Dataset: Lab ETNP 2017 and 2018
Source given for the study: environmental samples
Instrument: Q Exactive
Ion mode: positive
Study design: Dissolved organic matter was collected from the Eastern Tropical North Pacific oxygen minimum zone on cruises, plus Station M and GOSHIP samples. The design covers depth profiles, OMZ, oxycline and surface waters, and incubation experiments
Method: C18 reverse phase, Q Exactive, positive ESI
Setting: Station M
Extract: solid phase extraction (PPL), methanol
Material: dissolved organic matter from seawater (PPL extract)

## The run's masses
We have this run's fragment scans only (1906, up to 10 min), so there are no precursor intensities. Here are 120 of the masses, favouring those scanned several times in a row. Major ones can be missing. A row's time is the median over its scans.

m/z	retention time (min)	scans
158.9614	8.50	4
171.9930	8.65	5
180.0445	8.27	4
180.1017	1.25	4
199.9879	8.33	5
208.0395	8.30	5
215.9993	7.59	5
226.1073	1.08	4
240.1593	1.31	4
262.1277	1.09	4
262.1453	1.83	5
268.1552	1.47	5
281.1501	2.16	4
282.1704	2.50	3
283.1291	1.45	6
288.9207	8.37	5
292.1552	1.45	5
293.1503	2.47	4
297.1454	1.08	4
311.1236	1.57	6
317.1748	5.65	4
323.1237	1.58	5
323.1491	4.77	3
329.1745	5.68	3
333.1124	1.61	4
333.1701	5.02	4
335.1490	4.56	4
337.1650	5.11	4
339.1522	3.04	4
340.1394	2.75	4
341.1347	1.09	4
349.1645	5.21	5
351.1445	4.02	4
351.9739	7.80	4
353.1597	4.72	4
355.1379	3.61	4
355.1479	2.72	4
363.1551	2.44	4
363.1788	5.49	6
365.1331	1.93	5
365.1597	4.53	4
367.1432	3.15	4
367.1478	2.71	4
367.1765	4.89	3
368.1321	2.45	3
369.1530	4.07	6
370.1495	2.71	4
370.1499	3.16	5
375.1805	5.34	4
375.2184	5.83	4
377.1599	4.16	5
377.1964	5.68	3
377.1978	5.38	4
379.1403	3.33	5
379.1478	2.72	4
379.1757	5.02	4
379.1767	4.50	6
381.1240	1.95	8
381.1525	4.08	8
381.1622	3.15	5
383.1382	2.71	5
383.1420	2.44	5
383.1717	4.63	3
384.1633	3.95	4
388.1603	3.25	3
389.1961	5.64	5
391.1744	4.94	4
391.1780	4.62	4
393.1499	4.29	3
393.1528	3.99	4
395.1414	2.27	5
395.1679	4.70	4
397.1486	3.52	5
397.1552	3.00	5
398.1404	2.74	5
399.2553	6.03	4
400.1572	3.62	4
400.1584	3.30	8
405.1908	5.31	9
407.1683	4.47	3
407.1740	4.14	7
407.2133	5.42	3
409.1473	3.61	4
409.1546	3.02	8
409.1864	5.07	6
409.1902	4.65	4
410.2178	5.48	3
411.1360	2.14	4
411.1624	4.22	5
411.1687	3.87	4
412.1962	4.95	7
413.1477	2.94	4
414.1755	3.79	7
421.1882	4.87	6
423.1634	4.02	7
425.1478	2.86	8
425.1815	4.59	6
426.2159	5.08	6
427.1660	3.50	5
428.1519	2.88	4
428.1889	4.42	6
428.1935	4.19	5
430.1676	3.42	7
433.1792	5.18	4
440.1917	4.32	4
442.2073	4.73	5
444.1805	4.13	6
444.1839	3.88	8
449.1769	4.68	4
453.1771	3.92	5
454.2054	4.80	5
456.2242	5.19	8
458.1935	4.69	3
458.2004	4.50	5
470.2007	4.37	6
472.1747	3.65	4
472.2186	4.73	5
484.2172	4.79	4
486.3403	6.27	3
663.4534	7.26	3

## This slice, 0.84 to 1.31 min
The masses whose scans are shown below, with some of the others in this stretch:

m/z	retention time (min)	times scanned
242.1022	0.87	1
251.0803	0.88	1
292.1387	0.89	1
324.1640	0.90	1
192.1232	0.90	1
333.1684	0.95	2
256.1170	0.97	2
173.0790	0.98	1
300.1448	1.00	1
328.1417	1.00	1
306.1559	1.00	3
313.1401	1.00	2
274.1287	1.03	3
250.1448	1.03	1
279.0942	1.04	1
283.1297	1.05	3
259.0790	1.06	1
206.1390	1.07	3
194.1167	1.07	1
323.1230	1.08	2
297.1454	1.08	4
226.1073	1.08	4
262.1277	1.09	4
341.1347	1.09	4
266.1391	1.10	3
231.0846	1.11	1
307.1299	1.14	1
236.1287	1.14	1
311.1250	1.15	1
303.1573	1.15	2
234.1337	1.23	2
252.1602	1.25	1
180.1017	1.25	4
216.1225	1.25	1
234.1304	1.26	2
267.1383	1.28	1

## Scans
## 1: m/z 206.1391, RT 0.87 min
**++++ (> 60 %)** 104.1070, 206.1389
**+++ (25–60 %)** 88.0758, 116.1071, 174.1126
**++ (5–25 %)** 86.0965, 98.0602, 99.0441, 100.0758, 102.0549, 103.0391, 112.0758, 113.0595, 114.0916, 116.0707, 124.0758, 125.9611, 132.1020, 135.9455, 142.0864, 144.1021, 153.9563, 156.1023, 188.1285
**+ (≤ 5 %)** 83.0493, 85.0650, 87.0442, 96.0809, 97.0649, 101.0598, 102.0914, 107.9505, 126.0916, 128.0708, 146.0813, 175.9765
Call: Assigned product ions: 174.1126 C8H16NO3+, 104.1070 C5H14NO+. The ion is C9H20NO4+.

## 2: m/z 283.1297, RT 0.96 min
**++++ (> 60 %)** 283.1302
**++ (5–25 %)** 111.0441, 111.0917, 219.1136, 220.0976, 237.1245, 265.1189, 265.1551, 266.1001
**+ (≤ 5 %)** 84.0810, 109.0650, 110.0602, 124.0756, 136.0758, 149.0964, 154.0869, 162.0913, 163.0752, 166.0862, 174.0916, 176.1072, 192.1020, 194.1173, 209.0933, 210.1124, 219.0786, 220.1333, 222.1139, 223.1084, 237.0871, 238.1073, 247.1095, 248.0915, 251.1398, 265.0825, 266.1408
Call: Losses from the precursor: H2O to 265.1189, CH2O2 to 237.1245, C2H4O2 to 223.1084, CH2O2 + H2O to 219.1136. Peaks explained: 265.1189 C13H17N2O4+, 111.0917 C6H11N2+. Best ion formula, uncertain: C13H19N2O5+.

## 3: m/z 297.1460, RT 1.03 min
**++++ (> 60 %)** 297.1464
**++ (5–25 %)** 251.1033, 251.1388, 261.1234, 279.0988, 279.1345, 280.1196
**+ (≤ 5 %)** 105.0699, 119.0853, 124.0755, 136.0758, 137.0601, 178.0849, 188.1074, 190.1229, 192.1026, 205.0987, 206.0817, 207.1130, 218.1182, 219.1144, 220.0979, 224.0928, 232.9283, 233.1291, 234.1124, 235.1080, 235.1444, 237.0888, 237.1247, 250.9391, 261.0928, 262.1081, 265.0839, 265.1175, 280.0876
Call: Losses from the precursor: NH3 to 280.1196, H2O to 279.1345, H2O + NH3 to 262.1081, C2H6O to 251.1033. Fragments: 279.1345 C14H19N2O4+, 261.1234 C14H17N2O3+, 251.1388 C13H19N2O3+. Best ion formula, uncertain: C14H21N2O5+.

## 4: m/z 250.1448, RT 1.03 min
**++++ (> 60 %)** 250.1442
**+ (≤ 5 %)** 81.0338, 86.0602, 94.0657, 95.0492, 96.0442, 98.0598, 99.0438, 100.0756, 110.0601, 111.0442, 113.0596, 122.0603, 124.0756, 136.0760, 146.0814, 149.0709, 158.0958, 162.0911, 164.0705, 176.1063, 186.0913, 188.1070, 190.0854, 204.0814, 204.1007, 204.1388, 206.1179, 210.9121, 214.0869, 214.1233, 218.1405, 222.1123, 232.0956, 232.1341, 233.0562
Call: Losses from the precursor: H2O to 232.1341, 2 H2O to 214.1233, CH2O2 to 204.1388. Small ions: 146.0814 C6H12NO3+, 122.0603 C7H8NO+, 110.0601 C6H8NO+, 95.0492 C6H7O+, 81.0338 C5H5O+. No confident formula. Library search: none.

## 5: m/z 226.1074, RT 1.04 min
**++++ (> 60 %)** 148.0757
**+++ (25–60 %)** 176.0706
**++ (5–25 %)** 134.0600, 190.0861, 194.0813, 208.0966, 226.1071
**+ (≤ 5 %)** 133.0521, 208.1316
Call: Peaks explained: 208.0966 C11H14NO3+, 194.0813 C10H12NO3+, 190.0861 C11H12NO2+, 176.0706 C10H10NO2+, 148.0757 C9H10NO+, 134.0600 C8H8NO+. The ion is C11H16NO4+.

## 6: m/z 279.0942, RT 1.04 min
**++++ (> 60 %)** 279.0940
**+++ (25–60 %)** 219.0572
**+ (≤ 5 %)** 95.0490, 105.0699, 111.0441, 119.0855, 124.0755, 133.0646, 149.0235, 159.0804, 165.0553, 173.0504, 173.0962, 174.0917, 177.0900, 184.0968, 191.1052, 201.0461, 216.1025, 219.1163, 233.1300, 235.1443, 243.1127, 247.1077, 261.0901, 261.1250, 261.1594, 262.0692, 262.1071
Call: Best ion formula, uncertain: C18H16OP+.

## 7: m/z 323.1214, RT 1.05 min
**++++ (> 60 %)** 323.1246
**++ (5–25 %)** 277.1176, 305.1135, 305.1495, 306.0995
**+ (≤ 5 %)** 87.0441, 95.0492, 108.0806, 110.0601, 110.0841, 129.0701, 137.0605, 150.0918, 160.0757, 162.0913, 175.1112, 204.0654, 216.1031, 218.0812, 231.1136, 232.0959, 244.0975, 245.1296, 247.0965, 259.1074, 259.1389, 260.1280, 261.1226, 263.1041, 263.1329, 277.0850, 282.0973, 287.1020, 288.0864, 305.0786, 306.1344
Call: Small ions: 150.0918 C9H12NO+, 137.0605 C8H9O2+, 129.0701 C10H9+, 110.0601 C6H8NO+, 87.0441 C4H7O2+. No confident formula. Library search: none.

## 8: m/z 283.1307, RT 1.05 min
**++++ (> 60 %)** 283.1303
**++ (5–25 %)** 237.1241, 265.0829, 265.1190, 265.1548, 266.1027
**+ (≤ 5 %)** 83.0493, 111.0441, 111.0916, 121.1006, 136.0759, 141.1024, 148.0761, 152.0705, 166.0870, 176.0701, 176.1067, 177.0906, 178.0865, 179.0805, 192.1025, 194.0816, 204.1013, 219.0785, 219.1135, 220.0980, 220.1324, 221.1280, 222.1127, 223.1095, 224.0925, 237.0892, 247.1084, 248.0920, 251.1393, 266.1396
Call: Losses from the precursor: C2H6O to 237.0892, C2H4O2 to 223.1095. Small ions: 141.1024 C7H13N2O+, 121.1006 C9H13+, 111.0916 C6H11N2+, 111.0441 C6H7O2+, 83.0493 C5H7O+. No confident formula. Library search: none.

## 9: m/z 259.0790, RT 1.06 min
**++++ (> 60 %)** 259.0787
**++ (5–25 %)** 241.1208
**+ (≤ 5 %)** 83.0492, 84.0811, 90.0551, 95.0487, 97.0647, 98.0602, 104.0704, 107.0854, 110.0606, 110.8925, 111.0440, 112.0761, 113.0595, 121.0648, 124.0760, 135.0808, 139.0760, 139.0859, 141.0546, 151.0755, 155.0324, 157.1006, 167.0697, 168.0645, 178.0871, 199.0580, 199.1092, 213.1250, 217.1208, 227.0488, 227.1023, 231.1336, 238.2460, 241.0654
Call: Losses from the precursor: C2H4O2 to 199.0580. Small ions: 157.1006 C12H13+, 124.0760 C7H10NO+, 121.0648 C8H9O+, 98.0602 C5H8NO+, 84.0811 C5H10N+. No confident formula. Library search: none.

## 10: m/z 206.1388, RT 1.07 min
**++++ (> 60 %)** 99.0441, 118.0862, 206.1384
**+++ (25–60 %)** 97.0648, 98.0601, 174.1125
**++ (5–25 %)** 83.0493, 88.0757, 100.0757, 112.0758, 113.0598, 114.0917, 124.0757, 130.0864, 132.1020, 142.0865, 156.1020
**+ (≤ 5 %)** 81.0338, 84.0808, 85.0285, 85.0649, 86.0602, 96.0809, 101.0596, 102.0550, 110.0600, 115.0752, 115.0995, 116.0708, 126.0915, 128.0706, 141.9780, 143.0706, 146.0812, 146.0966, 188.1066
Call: Losses from the precursor: CH4O to 174.1125. Ion C9H20NO4+, likely [M+H]+ of C9H19NO4; structure open. This scan alone may not settle the call.

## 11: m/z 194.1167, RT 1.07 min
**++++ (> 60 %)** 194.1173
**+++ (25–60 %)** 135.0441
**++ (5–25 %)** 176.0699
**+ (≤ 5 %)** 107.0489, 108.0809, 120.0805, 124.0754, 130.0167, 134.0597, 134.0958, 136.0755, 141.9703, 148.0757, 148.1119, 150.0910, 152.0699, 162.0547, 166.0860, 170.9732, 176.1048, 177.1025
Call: Losses from the precursor: C2H6O to 148.0757, C3H9N to 135.0441. Ion C11H16NO2+, likely [M+H]+ of C11H15NO2; structure open.
Structure candidates for C11H15NO2 [M+H]+, most likely first: 2-phenyl-2-(propylamino)acetic acid, CCCNC(C(=O)O)c1ccccc1 (13%) | 2-phenyl-2-(trimethylazaniumyl)acetate, C[N+](C)(C)C(C(=O)[O-])c1ccccc1 (7%) | other (80%)

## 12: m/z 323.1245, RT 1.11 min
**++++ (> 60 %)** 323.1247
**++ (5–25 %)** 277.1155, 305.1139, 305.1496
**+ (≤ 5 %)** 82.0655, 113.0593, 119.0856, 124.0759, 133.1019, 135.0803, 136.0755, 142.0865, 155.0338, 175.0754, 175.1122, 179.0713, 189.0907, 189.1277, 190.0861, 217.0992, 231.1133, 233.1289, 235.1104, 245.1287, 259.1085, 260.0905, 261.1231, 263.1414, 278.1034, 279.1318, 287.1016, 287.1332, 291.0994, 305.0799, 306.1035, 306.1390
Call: Losses from the precursor: H2O to 305.1139, CH4O to 291.0994, CH3NO to 278.1034, CH2O2 + H2O to 259.1085. Fragments: 305.1139 C15H17N2O5+, 287.1016 C15H15N2O4+, 261.1231 C14H17N2O3+, 259.1085 C14H15N2O3+, 233.1289 C13H17N2O2+, 231.1133 C13H15N2O2+. Best ion formula, uncertain: C15H19N2O6+.

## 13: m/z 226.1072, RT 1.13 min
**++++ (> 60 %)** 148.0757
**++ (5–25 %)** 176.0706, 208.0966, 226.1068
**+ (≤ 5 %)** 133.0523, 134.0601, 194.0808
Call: Ion C11H16NO4+, likely [M+H]+ of C11H15NO4; structure open.

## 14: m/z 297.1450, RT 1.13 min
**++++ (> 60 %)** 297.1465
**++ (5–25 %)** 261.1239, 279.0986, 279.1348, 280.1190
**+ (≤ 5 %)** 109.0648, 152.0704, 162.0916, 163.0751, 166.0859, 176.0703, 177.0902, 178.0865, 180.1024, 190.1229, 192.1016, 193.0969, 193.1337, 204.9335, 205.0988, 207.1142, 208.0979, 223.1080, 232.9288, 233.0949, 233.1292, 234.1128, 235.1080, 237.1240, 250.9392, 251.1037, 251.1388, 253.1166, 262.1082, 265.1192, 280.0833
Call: Losses from the precursor: NH3 to 280.1190, H2O to 279.1348, 2 H2O to 261.1239, C2H6O to 251.1037. Small ions: 109.0648 C7H9O+. No confident formula. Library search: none.

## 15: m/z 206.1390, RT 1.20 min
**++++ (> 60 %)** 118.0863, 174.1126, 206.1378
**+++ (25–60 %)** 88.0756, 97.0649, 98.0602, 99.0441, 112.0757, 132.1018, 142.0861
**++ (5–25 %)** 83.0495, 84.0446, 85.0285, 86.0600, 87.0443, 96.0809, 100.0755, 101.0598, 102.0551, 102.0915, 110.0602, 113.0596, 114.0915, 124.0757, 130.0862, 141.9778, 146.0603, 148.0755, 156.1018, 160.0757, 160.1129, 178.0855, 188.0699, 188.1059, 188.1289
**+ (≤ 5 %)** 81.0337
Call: Fragment formulas: 174.1126 C8H16NO3+, 118.0863 C5H12NO2+. The ion is C9H20NO4+.

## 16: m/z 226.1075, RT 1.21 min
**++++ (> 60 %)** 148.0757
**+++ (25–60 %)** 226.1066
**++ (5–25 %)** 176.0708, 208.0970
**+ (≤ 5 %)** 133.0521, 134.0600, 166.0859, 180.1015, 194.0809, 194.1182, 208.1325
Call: Peaks explained: 208.0970 C11H14NO3+, 176.0708 C10H10NO2+, 148.0757 C9H10NO+, 134.0600 C8H8NO+. Ion C11H16NO4+, likely [M+H]+ of C11H15NO4; structure open.

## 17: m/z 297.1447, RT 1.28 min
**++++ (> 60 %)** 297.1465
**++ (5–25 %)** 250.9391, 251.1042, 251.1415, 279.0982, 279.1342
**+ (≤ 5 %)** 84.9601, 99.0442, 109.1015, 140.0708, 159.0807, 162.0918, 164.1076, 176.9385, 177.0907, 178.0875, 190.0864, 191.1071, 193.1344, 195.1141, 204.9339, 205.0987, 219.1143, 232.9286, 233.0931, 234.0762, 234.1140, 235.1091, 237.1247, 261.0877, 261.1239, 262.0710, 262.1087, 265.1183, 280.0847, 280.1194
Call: Losses from the precursor: NH3 to 280.1194, H2O to 279.1342, CH4O to 265.1183, 2 H2O to 261.1239. Small ions: 164.1076 C10H14NO+, 140.0708 C7H10NO2+, 109.1015 C8H13+, 99.0442 C5H7O2+. No confident formula. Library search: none.

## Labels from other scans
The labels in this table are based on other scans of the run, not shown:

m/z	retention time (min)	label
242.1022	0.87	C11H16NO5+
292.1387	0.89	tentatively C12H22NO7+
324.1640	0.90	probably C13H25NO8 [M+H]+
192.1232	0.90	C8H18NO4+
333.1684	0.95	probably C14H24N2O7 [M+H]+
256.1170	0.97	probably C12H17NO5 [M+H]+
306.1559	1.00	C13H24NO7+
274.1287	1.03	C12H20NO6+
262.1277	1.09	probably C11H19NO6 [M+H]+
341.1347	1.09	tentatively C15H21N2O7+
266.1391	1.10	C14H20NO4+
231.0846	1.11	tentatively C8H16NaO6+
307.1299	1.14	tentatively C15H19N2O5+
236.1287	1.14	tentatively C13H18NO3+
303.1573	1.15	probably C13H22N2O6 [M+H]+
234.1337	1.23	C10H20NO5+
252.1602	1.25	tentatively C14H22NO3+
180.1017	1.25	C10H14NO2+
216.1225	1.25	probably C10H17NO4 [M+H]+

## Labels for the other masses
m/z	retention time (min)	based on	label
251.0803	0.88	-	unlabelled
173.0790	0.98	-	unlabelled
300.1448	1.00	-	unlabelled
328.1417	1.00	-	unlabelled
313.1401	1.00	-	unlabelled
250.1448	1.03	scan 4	unlabelled
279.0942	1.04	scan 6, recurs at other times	tentatively C18H16OP+ (perhaps background, or a peak's tail)
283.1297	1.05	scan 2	tentatively C13H19N2O5+
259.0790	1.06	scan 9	unlabelled
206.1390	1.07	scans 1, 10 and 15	probably C9H19NO4 [M+H]+
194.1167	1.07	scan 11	probably C11H15NO2 [M+H]+
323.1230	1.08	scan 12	tentatively C15H19N2O6+
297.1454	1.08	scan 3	tentatively C14H21N2O5+
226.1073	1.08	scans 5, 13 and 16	probably C11H15NO4 [M+H]+
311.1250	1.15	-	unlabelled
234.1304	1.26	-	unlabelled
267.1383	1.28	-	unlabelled